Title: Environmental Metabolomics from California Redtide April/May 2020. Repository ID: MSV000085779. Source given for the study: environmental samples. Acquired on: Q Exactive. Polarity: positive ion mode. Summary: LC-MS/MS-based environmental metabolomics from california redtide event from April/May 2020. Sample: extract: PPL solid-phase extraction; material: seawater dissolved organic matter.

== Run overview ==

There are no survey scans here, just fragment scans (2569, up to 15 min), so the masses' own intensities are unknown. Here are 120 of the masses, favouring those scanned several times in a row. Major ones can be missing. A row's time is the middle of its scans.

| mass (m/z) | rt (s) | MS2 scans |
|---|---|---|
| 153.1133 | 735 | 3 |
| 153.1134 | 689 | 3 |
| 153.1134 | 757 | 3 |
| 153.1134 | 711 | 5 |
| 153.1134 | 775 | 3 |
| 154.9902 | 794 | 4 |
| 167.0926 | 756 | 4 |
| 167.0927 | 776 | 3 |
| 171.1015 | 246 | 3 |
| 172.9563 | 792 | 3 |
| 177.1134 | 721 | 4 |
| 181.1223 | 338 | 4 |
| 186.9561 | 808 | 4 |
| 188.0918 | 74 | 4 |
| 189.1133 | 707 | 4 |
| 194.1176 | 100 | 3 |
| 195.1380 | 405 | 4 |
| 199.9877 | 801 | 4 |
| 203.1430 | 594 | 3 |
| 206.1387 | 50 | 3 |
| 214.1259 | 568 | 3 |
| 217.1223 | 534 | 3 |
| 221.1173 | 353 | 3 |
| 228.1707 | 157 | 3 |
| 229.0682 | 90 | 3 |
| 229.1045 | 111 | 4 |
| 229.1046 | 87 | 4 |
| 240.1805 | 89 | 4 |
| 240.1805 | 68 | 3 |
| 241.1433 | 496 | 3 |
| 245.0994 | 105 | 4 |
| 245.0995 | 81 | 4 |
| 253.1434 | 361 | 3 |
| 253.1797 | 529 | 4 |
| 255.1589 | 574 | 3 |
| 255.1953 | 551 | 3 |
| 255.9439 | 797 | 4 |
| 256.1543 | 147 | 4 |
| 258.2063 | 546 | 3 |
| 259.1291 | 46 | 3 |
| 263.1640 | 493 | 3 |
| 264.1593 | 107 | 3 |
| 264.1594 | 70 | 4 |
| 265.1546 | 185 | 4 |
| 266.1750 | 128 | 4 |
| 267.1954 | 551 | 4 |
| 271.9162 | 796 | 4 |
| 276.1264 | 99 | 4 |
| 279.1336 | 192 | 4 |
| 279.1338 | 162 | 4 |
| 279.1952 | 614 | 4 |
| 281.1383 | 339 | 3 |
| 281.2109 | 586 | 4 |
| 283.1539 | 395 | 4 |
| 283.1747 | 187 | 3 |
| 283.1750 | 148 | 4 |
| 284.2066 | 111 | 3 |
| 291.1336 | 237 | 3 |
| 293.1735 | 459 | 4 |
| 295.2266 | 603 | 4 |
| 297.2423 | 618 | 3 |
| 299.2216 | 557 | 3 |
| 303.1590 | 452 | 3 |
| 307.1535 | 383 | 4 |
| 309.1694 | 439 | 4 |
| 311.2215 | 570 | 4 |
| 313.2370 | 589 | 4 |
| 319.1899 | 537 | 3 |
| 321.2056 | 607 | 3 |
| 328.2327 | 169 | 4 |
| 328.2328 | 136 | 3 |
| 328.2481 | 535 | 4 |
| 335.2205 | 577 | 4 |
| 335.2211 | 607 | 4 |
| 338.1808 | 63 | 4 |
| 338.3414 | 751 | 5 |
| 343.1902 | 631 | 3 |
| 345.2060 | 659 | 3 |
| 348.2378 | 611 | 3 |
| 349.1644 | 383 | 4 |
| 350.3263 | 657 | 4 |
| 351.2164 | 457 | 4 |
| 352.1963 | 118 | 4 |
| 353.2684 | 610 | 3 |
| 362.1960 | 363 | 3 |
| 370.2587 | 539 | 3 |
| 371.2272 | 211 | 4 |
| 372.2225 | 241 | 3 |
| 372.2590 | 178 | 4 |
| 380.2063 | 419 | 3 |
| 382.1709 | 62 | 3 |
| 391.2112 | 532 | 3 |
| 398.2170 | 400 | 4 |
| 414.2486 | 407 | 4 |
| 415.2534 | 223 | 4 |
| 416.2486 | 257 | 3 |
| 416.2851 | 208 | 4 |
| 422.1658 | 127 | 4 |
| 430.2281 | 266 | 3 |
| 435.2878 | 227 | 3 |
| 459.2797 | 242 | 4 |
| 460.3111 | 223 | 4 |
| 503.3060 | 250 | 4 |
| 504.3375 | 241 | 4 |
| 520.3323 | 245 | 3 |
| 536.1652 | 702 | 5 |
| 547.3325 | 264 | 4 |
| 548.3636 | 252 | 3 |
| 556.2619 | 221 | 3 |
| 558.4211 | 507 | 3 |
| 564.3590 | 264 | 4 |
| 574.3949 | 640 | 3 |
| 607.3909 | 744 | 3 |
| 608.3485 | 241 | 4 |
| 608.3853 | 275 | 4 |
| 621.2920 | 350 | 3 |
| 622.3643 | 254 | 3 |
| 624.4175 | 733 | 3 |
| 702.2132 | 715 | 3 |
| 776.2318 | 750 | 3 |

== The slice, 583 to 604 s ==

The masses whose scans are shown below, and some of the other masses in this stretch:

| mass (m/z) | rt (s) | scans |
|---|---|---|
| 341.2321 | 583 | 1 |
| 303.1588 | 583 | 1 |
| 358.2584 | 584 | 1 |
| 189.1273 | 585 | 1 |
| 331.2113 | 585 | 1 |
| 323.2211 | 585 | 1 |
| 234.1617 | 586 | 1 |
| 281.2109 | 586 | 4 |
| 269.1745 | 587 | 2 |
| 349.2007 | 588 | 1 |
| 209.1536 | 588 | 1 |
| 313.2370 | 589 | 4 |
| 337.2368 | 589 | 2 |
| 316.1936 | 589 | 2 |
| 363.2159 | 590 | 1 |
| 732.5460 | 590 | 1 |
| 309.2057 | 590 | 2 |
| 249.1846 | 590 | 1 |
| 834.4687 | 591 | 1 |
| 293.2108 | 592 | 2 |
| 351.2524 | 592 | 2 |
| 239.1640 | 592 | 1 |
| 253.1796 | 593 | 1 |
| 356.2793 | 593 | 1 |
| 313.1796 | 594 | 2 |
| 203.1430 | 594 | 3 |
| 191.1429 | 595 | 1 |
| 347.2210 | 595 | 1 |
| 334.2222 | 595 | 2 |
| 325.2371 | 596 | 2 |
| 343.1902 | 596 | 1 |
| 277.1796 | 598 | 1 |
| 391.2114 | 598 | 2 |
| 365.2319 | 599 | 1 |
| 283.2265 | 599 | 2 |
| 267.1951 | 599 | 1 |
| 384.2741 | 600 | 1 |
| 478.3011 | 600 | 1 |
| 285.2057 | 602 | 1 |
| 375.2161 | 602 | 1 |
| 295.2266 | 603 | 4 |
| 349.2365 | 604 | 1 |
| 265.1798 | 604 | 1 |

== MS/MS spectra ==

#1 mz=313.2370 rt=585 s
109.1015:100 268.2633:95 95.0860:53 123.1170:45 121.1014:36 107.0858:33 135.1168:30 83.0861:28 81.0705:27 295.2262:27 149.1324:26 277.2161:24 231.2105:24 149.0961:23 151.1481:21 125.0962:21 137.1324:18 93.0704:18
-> Composition C18H33O4+; not identified further. Estimated probability 1.00.
Assigned peaks: 81.0705 C6H9+ | 83.0861 C6H11+ | 93.0704 C7H9+ | 95.0860 C7H11+ | 107.0858 C8H11+ | 109.1015 C8H13+ | 123.1170 C9H15+ | 125.0962 C8H13O+ | 135.1168 C10H15+ | 137.1324 C10H17+ | 149.0961 C10H13O+ | 149.1324 C11H17+ | 151.1481 C11H19+

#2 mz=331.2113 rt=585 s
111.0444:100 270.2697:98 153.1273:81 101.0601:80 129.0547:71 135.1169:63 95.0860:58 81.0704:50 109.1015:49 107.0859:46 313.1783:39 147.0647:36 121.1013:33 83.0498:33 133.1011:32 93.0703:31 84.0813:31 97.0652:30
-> Low-mass fragments fit 135.1169 C10H15+, 129.0547 C6H9O3+, 111.0444 C6H7O2+, 109.1015 C8H13+, 107.0859 C8H11+, 101.0601 C5H9O2+, 97.0652 C6H9O+, 95.0860 C7H11+, 93.0703 C7H9+, 84.0813 C5H10N+, 83.0498 C5H7O+, 81.0704 C6H9+. Often a marker: 84.0813 (lysine or pipecolate immonium); isomers are possible.

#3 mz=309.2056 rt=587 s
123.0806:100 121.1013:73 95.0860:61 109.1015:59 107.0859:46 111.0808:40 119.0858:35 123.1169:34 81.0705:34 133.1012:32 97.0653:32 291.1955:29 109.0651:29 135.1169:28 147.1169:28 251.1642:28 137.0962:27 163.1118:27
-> Composition C18H29O4+; not identified further. Estimated probability 0.98.
Assigned peaks: 81.0705 C6H9+ | 95.0860 C7H11+ | 97.0653 C6H9O+ | 107.0859 C8H11+ | 109.0651 C7H9O+ | 109.1015 C8H13+ | 111.0808 C7H11O+ | 119.0858 C9H11+ | 123.1169 C9H15+ | 135.1169 C10H15+ | 137.0962 C9H13O+ | 147.1169 C11H15+ | 163.1118 C11H15O+ | 251.1642 C15H23O3+ (C3H6O lost) | 291.1955 C18H27O3+ (H2O lost)

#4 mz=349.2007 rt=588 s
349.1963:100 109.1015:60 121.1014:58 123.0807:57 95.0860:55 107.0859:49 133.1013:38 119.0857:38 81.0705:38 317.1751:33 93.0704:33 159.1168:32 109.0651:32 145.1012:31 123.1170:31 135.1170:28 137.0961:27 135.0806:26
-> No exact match. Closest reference: 5-[5-(acetyloxymethyl)-1,2,4a-trimethyl-7-oxo-3,4,8,8a-tetrahydro-2H-naphthalen-1-yl]-3-methylpentanoic acid, CC(=O)OCC1=CC(=O)CC2C1(C)CCC(C)C2(C)CCC(C)CC(=O)O ([M+H]+ 379.2479), shifted by -30.0470 (-C2H6). So [M+H]+ of C20H28O5. The formula is firmer than the structure.
Assigned peaks: 81.0705 C6H9+ | 93.0704 C7H9+ | 95.0860 C7H11+ | 107.0859 C8H11+ | 109.0651 C7H9O+ | 109.1015 C8H13+ | 119.0857 C9H11+ | 123.1170 C9H15+ | 135.1170 C10H15+ | 159.1168 C12H15+

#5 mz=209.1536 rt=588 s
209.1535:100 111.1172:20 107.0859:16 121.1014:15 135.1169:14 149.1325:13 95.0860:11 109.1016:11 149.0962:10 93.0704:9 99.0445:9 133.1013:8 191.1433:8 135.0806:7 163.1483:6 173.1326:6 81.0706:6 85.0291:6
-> Composition C13H21O2+; not identified further. Estimated probability 1.00.
Assigned peaks: 81.0706 C6H9+ | 85.0291 C4H5O2+ | 93.0704 C7H9+ | 95.0860 C7H11+ | 99.0445 C5H7O2+ | 107.0859 C8H11+ | 109.1016 C8H13+ | 111.1172 C8H15+ (C5H6O2 lost) | 135.1169 C10H15+ (C3H6O2 lost) | 149.0962 C10H13O+ (C3H8O lost) | 149.1325 C11H17+ (C2H4O2 lost) | 163.1483 C12H19+ (CH2O2 lost) | 173.1326 C13H17+ (2 H2O lost) | 191.1433 C13H19O+ (H2O lost) | 209.1535 C13H21O2+ precursor

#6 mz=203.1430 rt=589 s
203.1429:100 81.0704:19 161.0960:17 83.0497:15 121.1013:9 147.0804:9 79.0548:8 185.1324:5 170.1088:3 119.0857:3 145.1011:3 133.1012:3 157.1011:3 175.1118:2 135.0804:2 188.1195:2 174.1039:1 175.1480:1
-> Composition C14H19O+; not identified further. Estimated probability 1.00.
Assigned peaks: 79.0548 C6H7+ | 81.0704 C6H9+ | 83.0497 C5H7O+ | 119.0857 C9H11+ (C5H8O lost) | 147.0804 C10H11O+ (C4H8 lost) | 157.1011 C12H13+ (C2H6O lost) | 161.0960 C11H13O+ (C3H6 lost) | 170.1088 C13H14+• | 175.1118 C12H15O+ (C2H4 lost) | 175.1480 C13H19+ (CO lost) | 185.1324 C14H17+ (H2O lost) | 203.1429 C14H19O+ precursor

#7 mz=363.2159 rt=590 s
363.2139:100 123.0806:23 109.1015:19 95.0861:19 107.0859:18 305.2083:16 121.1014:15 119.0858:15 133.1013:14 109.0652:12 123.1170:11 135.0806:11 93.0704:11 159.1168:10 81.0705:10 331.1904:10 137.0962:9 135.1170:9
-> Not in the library, but it fragments like 5-[5-(acetyloxymethyl)-1,2,4a-trimethyl-7-oxo-3,4,8,8a-tetrahydro-2H-naphthalen-1-yl]-3-methylpentanoic acid (CC(=O)OCC1=CC(=O)CC2C1(C)CCC(C)C2(C)CCC(C)CC(=O)O) offset by -16.0313 = -CH4. So [M+H]+ of C21H30O5. Treat the relationship as a lead only.
Assigned peaks: 81.0705 C6H9+ | 93.0704 C7H9+ | 95.0861 C7H11+ | 107.0859 C8H11+ | 109.0652 C7H9O+ | 109.1015 C8H13+ | 119.0858 C9H11+ | 123.1170 C9H15+ | 135.1170 C10H15+ | 159.1168 C12H15+ | 363.2139 C21H31O5+ precursor

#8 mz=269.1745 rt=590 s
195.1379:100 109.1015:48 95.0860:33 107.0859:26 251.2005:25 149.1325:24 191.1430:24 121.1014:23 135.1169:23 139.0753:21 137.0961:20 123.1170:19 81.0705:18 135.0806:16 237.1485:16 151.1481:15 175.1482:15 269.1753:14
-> Likely formula C15H24O4 ([M+H]+, ion C15H25O4+). Estimated probability 0.88.
Assigned peaks: 81.0705 C6H9+ | 95.0860 C7H11+ | 107.0859 C8H11+ | 109.1015 C8H13+ | 123.1170 C9H15+ | 135.1169 C10H15+ | 137.0961 C9H13O+ | 139.0753 C8H11O2+ | 149.1325 C11H17+ | 151.1481 C11H19+ | 175.1482 C13H19+ (C2H6O4 lost) | 191.1430 C13H19O+ (C2H6O3 lost) | 195.1379 C12H19O2+ (C3H6O2 lost) | 237.1485 C14H21O3+ (CH4O lost) | 269.1753 C15H25O4+ precursor

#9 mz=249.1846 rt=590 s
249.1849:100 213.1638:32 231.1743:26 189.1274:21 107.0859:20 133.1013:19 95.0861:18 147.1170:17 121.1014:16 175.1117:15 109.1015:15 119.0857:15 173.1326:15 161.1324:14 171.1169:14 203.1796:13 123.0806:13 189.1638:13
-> Composition C16H25O2+; not identified further. Estimated probability 1.00.
Assigned peaks: 95.0861 C7H11+ | 107.0859 C8H11+ | 109.1015 C8H13+ | 119.0857 C9H11+ | 147.1170 C11H15+ | 161.1324 C12H17+ (C4H8O2 lost) | 171.1169 C13H15+ | 173.1326 C13H17+ (C3H8O2 lost) | 175.1117 C12H15O+ (C4H10O lost) | 189.1274 C13H17O+ (C3H8O lost) | 189.1638 C14H21+ (C2H4O2 lost) | 203.1796 C15H23+ (CH2O2 lost) | 213.1638 C16H21+ (2 H2O lost) | 231.1743 C16H23O+ (H2O lost) | 249.1849 C16H25O2+ precursor

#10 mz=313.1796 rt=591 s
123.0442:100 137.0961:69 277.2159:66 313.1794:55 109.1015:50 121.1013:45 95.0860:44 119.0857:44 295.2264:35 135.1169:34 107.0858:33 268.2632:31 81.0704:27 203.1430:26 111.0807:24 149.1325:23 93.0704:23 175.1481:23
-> Ion formula probably C20H25O3+. Estimated probability 0.78.
Assigned peaks: 81.0704 C6H9+ | 93.0704 C7H9+ | 95.0860 C7H11+ | 107.0858 C8H11+ | 109.1015 C8H13+ | 111.0807 C7H11O+ | 119.0857 C9H11+ | 123.0442 C7H7O2+ | 135.1169 C10H15+ | 137.0961 C9H13O+ | 149.1325 C11H17+ | 175.1481 C13H19+ | 203.1430 C14H19O+ | 313.1794 C20H25O3+ precursor

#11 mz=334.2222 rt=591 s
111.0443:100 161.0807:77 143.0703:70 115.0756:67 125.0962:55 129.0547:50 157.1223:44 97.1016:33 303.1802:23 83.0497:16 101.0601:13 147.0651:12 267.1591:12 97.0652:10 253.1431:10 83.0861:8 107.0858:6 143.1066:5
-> Likely formula C16H28O6 ([M+NH4]+, ion C16H32NO6+). Estimated probability 1.00. Class: Fatty Acyls.
Assigned peaks: 83.0497 C5H7O+ | 83.0861 C6H11+ | 97.0652 C6H9O+ | 97.1016 C7H13+ | 101.0601 C5H9O2+ | 107.0858 C8H11+ | 111.0443 C6H7O2+ | 115.0756 C6H11O2+ | 125.0962 C8H13O+ | 129.0547 C6H9O3+ | 143.0703 C7H11O3+ | 143.1066 C8H15O2+ | 147.0651 C6H11O4+ | 157.1223 C9H17O2+ | 161.0807 C7H13O4+ | 267.1591 C15H23O4+

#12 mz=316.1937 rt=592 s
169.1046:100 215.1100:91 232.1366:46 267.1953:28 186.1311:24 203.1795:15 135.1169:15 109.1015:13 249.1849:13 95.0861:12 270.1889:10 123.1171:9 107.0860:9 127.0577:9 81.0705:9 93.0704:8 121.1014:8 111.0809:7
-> Likely formula C16H29NO3S ([M+H]+, ion C16H30NO3S+). Estimated probability 0.85.
Assigned peaks: 81.0705 C6H9+ | 93.0704 C7H9+ | 95.0861 C7H11+ | 107.0860 C8H11+ | 109.1015 C8H13+ | 111.0809 C7H11O+ | 123.1171 C9H15+ | 127.0577 C7H11S+ | 135.1169 C10H15+ | 169.1046 C10H17S+ | 186.1311 C10H20NS+ | 203.1795 C15H23+ | 215.1100 C11H19O2S+ | 232.1366 C11H22NO2S+ (C5H8O lost) | 249.1849 C16H25O2+ | 270.1889 C15H28NOS+ (CH2O2 lost)

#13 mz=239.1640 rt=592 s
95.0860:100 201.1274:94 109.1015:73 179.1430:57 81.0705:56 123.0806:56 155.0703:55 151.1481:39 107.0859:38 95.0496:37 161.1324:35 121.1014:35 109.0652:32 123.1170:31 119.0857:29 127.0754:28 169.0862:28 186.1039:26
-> Composition C14H23O3+; not identified further. Estimated probability 0.99.
Assigned peaks: 81.0705 C6H9+ | 95.0496 C6H7O+ | 95.0860 C7H11+ | 107.0859 C8H11+ | 109.0652 C7H9O+ | 109.1015 C8H13+ | 119.0857 C9H11+ | 123.1170 C9H15+ | 127.0754 C7H11O2+ | 151.1481 C11H19+ (C3H4O3 lost) | 155.0703 C8H11O3+ (C6H12 lost) | 161.1324 C12H17+ (C2H6O3 lost) | 169.0862 C9H13O3+ (C5H10 lost) | 179.1430 C12H19O+ (C2H4O2 lost)

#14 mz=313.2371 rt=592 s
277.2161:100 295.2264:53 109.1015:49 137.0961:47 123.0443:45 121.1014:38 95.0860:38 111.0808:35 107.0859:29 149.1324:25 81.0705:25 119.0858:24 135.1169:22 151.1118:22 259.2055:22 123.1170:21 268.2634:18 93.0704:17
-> Likely formula C18H32O4 ([M+H]+, ion C18H33O4+). Estimated probability 0.71.
Assigned peaks: 81.0705 C6H9+ | 93.0704 C7H9+ | 95.0860 C7H11+ | 107.0859 C8H11+ | 109.1015 C8H13+ | 111.0808 C7H11O+ | 119.0858 C9H11+ | 123.0443 C7H7O2+ | 123.1170 C9H15+ | 135.1169 C10H15+ | 137.0961 C9H13O+ | 149.1324 C11H17+ | 151.1118 C10H15O+

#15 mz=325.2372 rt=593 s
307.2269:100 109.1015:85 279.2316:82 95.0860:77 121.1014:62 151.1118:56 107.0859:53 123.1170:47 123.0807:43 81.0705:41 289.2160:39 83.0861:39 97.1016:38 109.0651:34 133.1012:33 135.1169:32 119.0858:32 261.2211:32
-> Likely formula C19H32O4 ([M+H]+, ion C19H33O4+). Estimated probability 0.83.
Assigned peaks: 81.0705 C6H9+ | 83.0861 C6H11+ | 95.0860 C7H11+ | 97.1016 C7H13+ | 107.0859 C8H11+ | 109.0651 C7H9O+ | 109.1015 C8H13+ | 119.0858 C9H11+ | 123.1170 C9H15+ | 135.1169 C10H15+ | 151.1118 C10H15O+ | 307.2269 C19H31O3+ (H2O lost)

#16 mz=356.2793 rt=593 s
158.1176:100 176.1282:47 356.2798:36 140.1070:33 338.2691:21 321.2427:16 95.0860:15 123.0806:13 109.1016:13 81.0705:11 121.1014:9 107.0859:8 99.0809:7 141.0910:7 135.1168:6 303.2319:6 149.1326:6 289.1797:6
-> Composition C20H38NO4+; not identified further. Estimated probability 1.00.
Assigned peaks: 81.0705 C6H9+ | 95.0860 C7H11+ | 99.0809 C6H11O+ | 107.0859 C8H11+ | 109.1016 C8H13+ | 135.1168 C10H15+ | 140.1070 C8H14NO+ | 141.0910 C8H13O2+ | 149.1326 C11H17+ | 158.1176 C8H16NO2+ | 176.1282 C8H18NO3+ | 321.2427 C20H33O3+ (H2O + NH3 lost) | 338.2691 C20H36NO3+ (H2O lost) | 356.2798 C20H38NO4+ precursor

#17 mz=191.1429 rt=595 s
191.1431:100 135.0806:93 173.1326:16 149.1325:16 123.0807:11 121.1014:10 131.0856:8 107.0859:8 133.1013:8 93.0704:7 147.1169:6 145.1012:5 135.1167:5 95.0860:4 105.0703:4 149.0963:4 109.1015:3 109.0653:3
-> Composition C13H19O+; not identified further. Estimated probability 1.00.
Assigned peaks: 93.0704 C7H9+ (C6H10O lost) | 95.0860 C7H11+ (C6H8O lost) | 105.0703 C8H9+ (C5H10O lost) | 107.0859 C8H11+ (C5H8O lost) | 131.0856 C10H11+ (C3H8O lost) | 135.1167 C10H15+ (C3H4O lost) | 147.1169 C11H15+ (C2H4O lost) | 149.0963 C10H13O+ (C3H6 lost) | 149.1325 C11H17+ (C2H2O lost) | 173.1326 C13H17+ (H2O lost) | 191.1431 C13H19O+ precursor

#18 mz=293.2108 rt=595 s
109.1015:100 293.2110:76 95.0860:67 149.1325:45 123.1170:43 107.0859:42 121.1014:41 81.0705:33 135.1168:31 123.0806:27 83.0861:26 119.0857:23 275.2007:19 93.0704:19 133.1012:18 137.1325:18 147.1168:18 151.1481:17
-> Level 3: related to the [M+H-H2O]+ ion of 5-hydroxyculmorin, CC1(C)C(O)CCC2(C)C3C(O)CC2(C)C(O)C31, with +C3H4O (+56.0262 Da). Ion formula C18H29O3+. Treat the relationship as a lead only.
Assigned peaks: 81.0705 C6H9+ | 83.0861 C6H11+ | 93.0704 C7H9+ | 95.0860 C7H11+ | 107.0859 C8H11+ | 109.1015 C8H13+ | 119.0857 C9H11+ | 123.1170 C9H15+ | 135.1168 C10H15+ | 137.1325 C10H17+ | 147.1168 C11H15+ | 149.1325 C11H17+ | 275.2007 C18H27O2+ (H2O lost) | 293.2110 C18H29O3+ precursor

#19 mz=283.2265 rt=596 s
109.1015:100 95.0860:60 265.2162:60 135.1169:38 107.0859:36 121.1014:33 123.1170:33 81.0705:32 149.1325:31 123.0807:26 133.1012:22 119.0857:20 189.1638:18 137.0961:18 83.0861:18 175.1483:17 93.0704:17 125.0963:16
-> Composition C17H31O3+; not identified further. Estimated probability 0.99.
Assigned peaks: 81.0705 C6H9+ | 83.0861 C6H11+ | 93.0704 C7H9+ | 95.0860 C7H11+ | 107.0859 C8H11+ | 109.1015 C8H13+ | 119.0857 C9H11+ | 123.1170 C9H15+ | 125.0963 C8H13O+ | 135.1169 C10H15+ | 137.0961 C9H13O+ | 149.1325 C11H17+ | 189.1638 C14H21+ | 265.2162 C17H29O2+ (H2O lost)

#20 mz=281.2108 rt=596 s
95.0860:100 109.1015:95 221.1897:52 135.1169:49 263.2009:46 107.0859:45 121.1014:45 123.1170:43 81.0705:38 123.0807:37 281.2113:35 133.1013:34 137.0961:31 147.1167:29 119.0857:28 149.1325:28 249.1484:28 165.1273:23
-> Composition C17H29O3+; not identified further. Estimated probability 1.00.
Assigned peaks: 81.0705 C6H9+ | 95.0860 C7H11+ | 107.0859 C8H11+ | 109.1015 C8H13+ | 119.0857 C9H11+ | 123.1170 C9H15+ | 135.1169 C10H15+ | 137.0961 C9H13O+ | 147.1167 C11H15+ | 149.1325 C11H17+ | 165.1273 C11H17O+ | 263.2009 C17H27O2+ (H2O lost) | 281.2113 C17H29O3+ precursor

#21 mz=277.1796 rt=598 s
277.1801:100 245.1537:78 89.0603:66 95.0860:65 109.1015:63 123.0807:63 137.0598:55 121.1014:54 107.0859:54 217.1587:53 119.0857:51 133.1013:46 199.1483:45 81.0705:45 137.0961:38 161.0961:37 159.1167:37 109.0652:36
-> Composition C17H25O3+; not identified further. Estimated probability 1.00.
Assigned peaks: 81.0705 C6H9+ | 95.0860 C7H11+ | 107.0859 C8H11+ | 109.0652 C7H9O+ | 109.1015 C8H13+ | 119.0857 C9H11+ | 137.0598 C8H9O2+ | 137.0961 C9H13O+ | 159.1167 C12H15+ | 161.0961 C11H13O+ | 199.1483 C15H19+ (C2H6O3 lost) | 217.1587 C15H21O+ (C2H4O2 lost) | 245.1537 C16H21O2+ (CH4O lost) | 277.1801 C17H25O3+ precursor

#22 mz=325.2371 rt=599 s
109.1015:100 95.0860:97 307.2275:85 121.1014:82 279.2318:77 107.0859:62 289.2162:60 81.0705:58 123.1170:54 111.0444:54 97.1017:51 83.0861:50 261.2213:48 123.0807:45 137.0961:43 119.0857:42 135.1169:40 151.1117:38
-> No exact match. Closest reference: FA 18:2;O3 ([M+H-H2O]+ 311.2217), shifted by +14.0157 (+CH2). Ion formula C19H33O4+. Treat the relationship as a lead only.
Assigned peaks: 81.0705 C6H9+ | 83.0861 C6H11+ | 95.0860 C7H11+ | 97.1017 C7H13+ | 107.0859 C8H11+ | 109.1015 C8H13+ | 119.0857 C9H11+ | 123.1170 C9H15+ | 135.1169 C10H15+ | 137.0961 C9H13O+ | 151.1117 C10H15O+ | 307.2275 C19H31O3+ (H2O lost)

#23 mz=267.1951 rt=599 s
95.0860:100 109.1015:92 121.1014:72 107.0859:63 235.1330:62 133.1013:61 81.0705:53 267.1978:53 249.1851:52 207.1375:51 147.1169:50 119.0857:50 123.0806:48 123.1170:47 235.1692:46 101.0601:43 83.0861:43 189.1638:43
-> Composition C16H27O3+; not identified further. Estimated probability 0.97.
Assigned peaks: 81.0705 C6H9+ | 83.0861 C6H11+ | 95.0860 C7H11+ | 101.0601 C5H9O2+ | 107.0859 C8H11+ | 109.1015 C8H13+ | 119.0857 C9H11+ | 123.1170 C9H15+ | 147.1169 C11H15+ | 189.1638 C14H21+ (C2H6O3 lost) | 235.1692 C15H23O2+ (CH4O lost) | 249.1851 C16H25O2+ (H2O lost) | 267.1978 C16H27O3+ precursor

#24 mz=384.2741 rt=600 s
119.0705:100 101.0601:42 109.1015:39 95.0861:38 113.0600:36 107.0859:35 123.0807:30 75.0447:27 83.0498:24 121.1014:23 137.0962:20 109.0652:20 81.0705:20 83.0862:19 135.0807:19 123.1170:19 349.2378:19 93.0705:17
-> Composition C21H38NO5+; not identified further. Estimated probability 1.00.
Assigned peaks: 75.0447 C3H7O2+ | 81.0705 C6H9+ | 83.0498 C5H7O+ | 83.0862 C6H11+ | 93.0705 C7H9+ | 95.0861 C7H11+ | 101.0601 C5H9O2+ | 107.0859 C8H11+ | 109.0652 C7H9O+ | 109.1015 C8H13+ | 113.0600 C6H9O2+ | 119.0705 C5H11O3+ | 123.1170 C9H15+ | 137.0962 C9H13O+ | 349.2378 C21H33O4+ (H2O + NH3 lost)

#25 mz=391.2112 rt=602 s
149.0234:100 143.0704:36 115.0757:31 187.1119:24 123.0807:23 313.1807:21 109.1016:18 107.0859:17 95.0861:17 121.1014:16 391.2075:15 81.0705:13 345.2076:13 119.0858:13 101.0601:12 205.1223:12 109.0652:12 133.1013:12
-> Composition C22H31O6+; not identified further. Estimated probability 0.99.
Assigned peaks: 81.0705 C6H9+ | 95.0861 C7H11+ | 101.0601 C5H9O2+ | 107.0859 C8H11+ | 109.0652 C7H9O+ | 109.1016 C8H13+ | 115.0757 C6H11O2+ | 119.0858 C9H11+ | 143.0704 C7H11O3+ | 149.0234 C8H5O3+ | 187.1119 C13H15O+ | 205.1223 C13H17O2+ | 313.1807 C20H25O3+ (C2H6O3 lost) | 345.2076 C21H29O4+ (CH2O2 lost)

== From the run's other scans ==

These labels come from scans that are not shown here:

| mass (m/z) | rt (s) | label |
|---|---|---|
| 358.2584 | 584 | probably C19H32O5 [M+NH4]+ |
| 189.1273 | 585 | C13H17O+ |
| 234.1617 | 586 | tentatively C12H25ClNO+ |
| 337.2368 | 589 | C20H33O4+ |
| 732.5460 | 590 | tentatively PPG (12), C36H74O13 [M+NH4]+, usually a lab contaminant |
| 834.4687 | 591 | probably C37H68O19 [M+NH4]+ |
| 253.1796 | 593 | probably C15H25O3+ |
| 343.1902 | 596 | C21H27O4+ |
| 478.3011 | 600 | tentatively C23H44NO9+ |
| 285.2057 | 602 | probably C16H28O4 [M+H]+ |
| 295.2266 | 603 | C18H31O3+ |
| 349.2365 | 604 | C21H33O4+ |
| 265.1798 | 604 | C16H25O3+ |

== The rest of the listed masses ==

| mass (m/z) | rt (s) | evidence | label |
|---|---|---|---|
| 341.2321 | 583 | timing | probably [M+H]+ of the molecule that gives 358.2584 (C19H32O5) |
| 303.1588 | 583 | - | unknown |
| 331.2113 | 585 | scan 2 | unknown |
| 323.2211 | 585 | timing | probably [M+H-H2O]+ of the molecule that gives 358.2584 (C19H32O5) |
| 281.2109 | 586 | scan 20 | C17H29O3+ |
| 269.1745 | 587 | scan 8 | probably C15H24O4 [M+H]+ |
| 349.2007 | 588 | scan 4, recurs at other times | probably C20H28O5 [M+H]+ (perhaps background, or a peak's tail) |
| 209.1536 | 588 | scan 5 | C13H21O2+ |
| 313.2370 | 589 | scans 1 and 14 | probably C18H32O4 [M+H]+ |
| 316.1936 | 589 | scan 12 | probably C16H29NO3S [M+H]+ |
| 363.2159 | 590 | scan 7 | probably C21H30O5 [M+H]+ |
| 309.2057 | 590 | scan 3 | C18H29O4+ |
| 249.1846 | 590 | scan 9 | C16H25O2+ |
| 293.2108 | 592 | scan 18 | C18H29O3+ |
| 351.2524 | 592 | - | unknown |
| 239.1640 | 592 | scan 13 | C14H23O3+ |
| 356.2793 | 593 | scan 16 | C20H38NO4+ |
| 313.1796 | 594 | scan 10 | tentatively C20H25O3+ |
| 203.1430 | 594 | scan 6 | C14H19O+ |
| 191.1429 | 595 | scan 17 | C13H19O+ |
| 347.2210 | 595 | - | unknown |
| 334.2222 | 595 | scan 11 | probably C16H28O6 [M+NH4]+ |
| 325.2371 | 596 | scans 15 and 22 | probably C19H32O4 [M+H]+ |
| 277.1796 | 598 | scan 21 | C17H25O3+ |
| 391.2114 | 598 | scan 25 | C22H31O6+ |
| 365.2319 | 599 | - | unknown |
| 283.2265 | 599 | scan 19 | C17H31O3+ |
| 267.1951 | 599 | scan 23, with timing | probably [M+H-H2O]+ of the molecule that gives 285.2057 (C16H28O4) |
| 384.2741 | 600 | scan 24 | C21H38NO5+ |
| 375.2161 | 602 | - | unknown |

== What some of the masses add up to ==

- At 584 s, 3 masses probably come from one molecule, C19H32O5: 358.2584 [M+NH4]+, 341.2321 [M+H]+ and 323.2211 [M+H-H2O]+.
- At 602 s, 2 masses probably come from one molecule, C16H28O4: 285.2057 [M+H]+ and 267.1951 [M+H-H2O]+.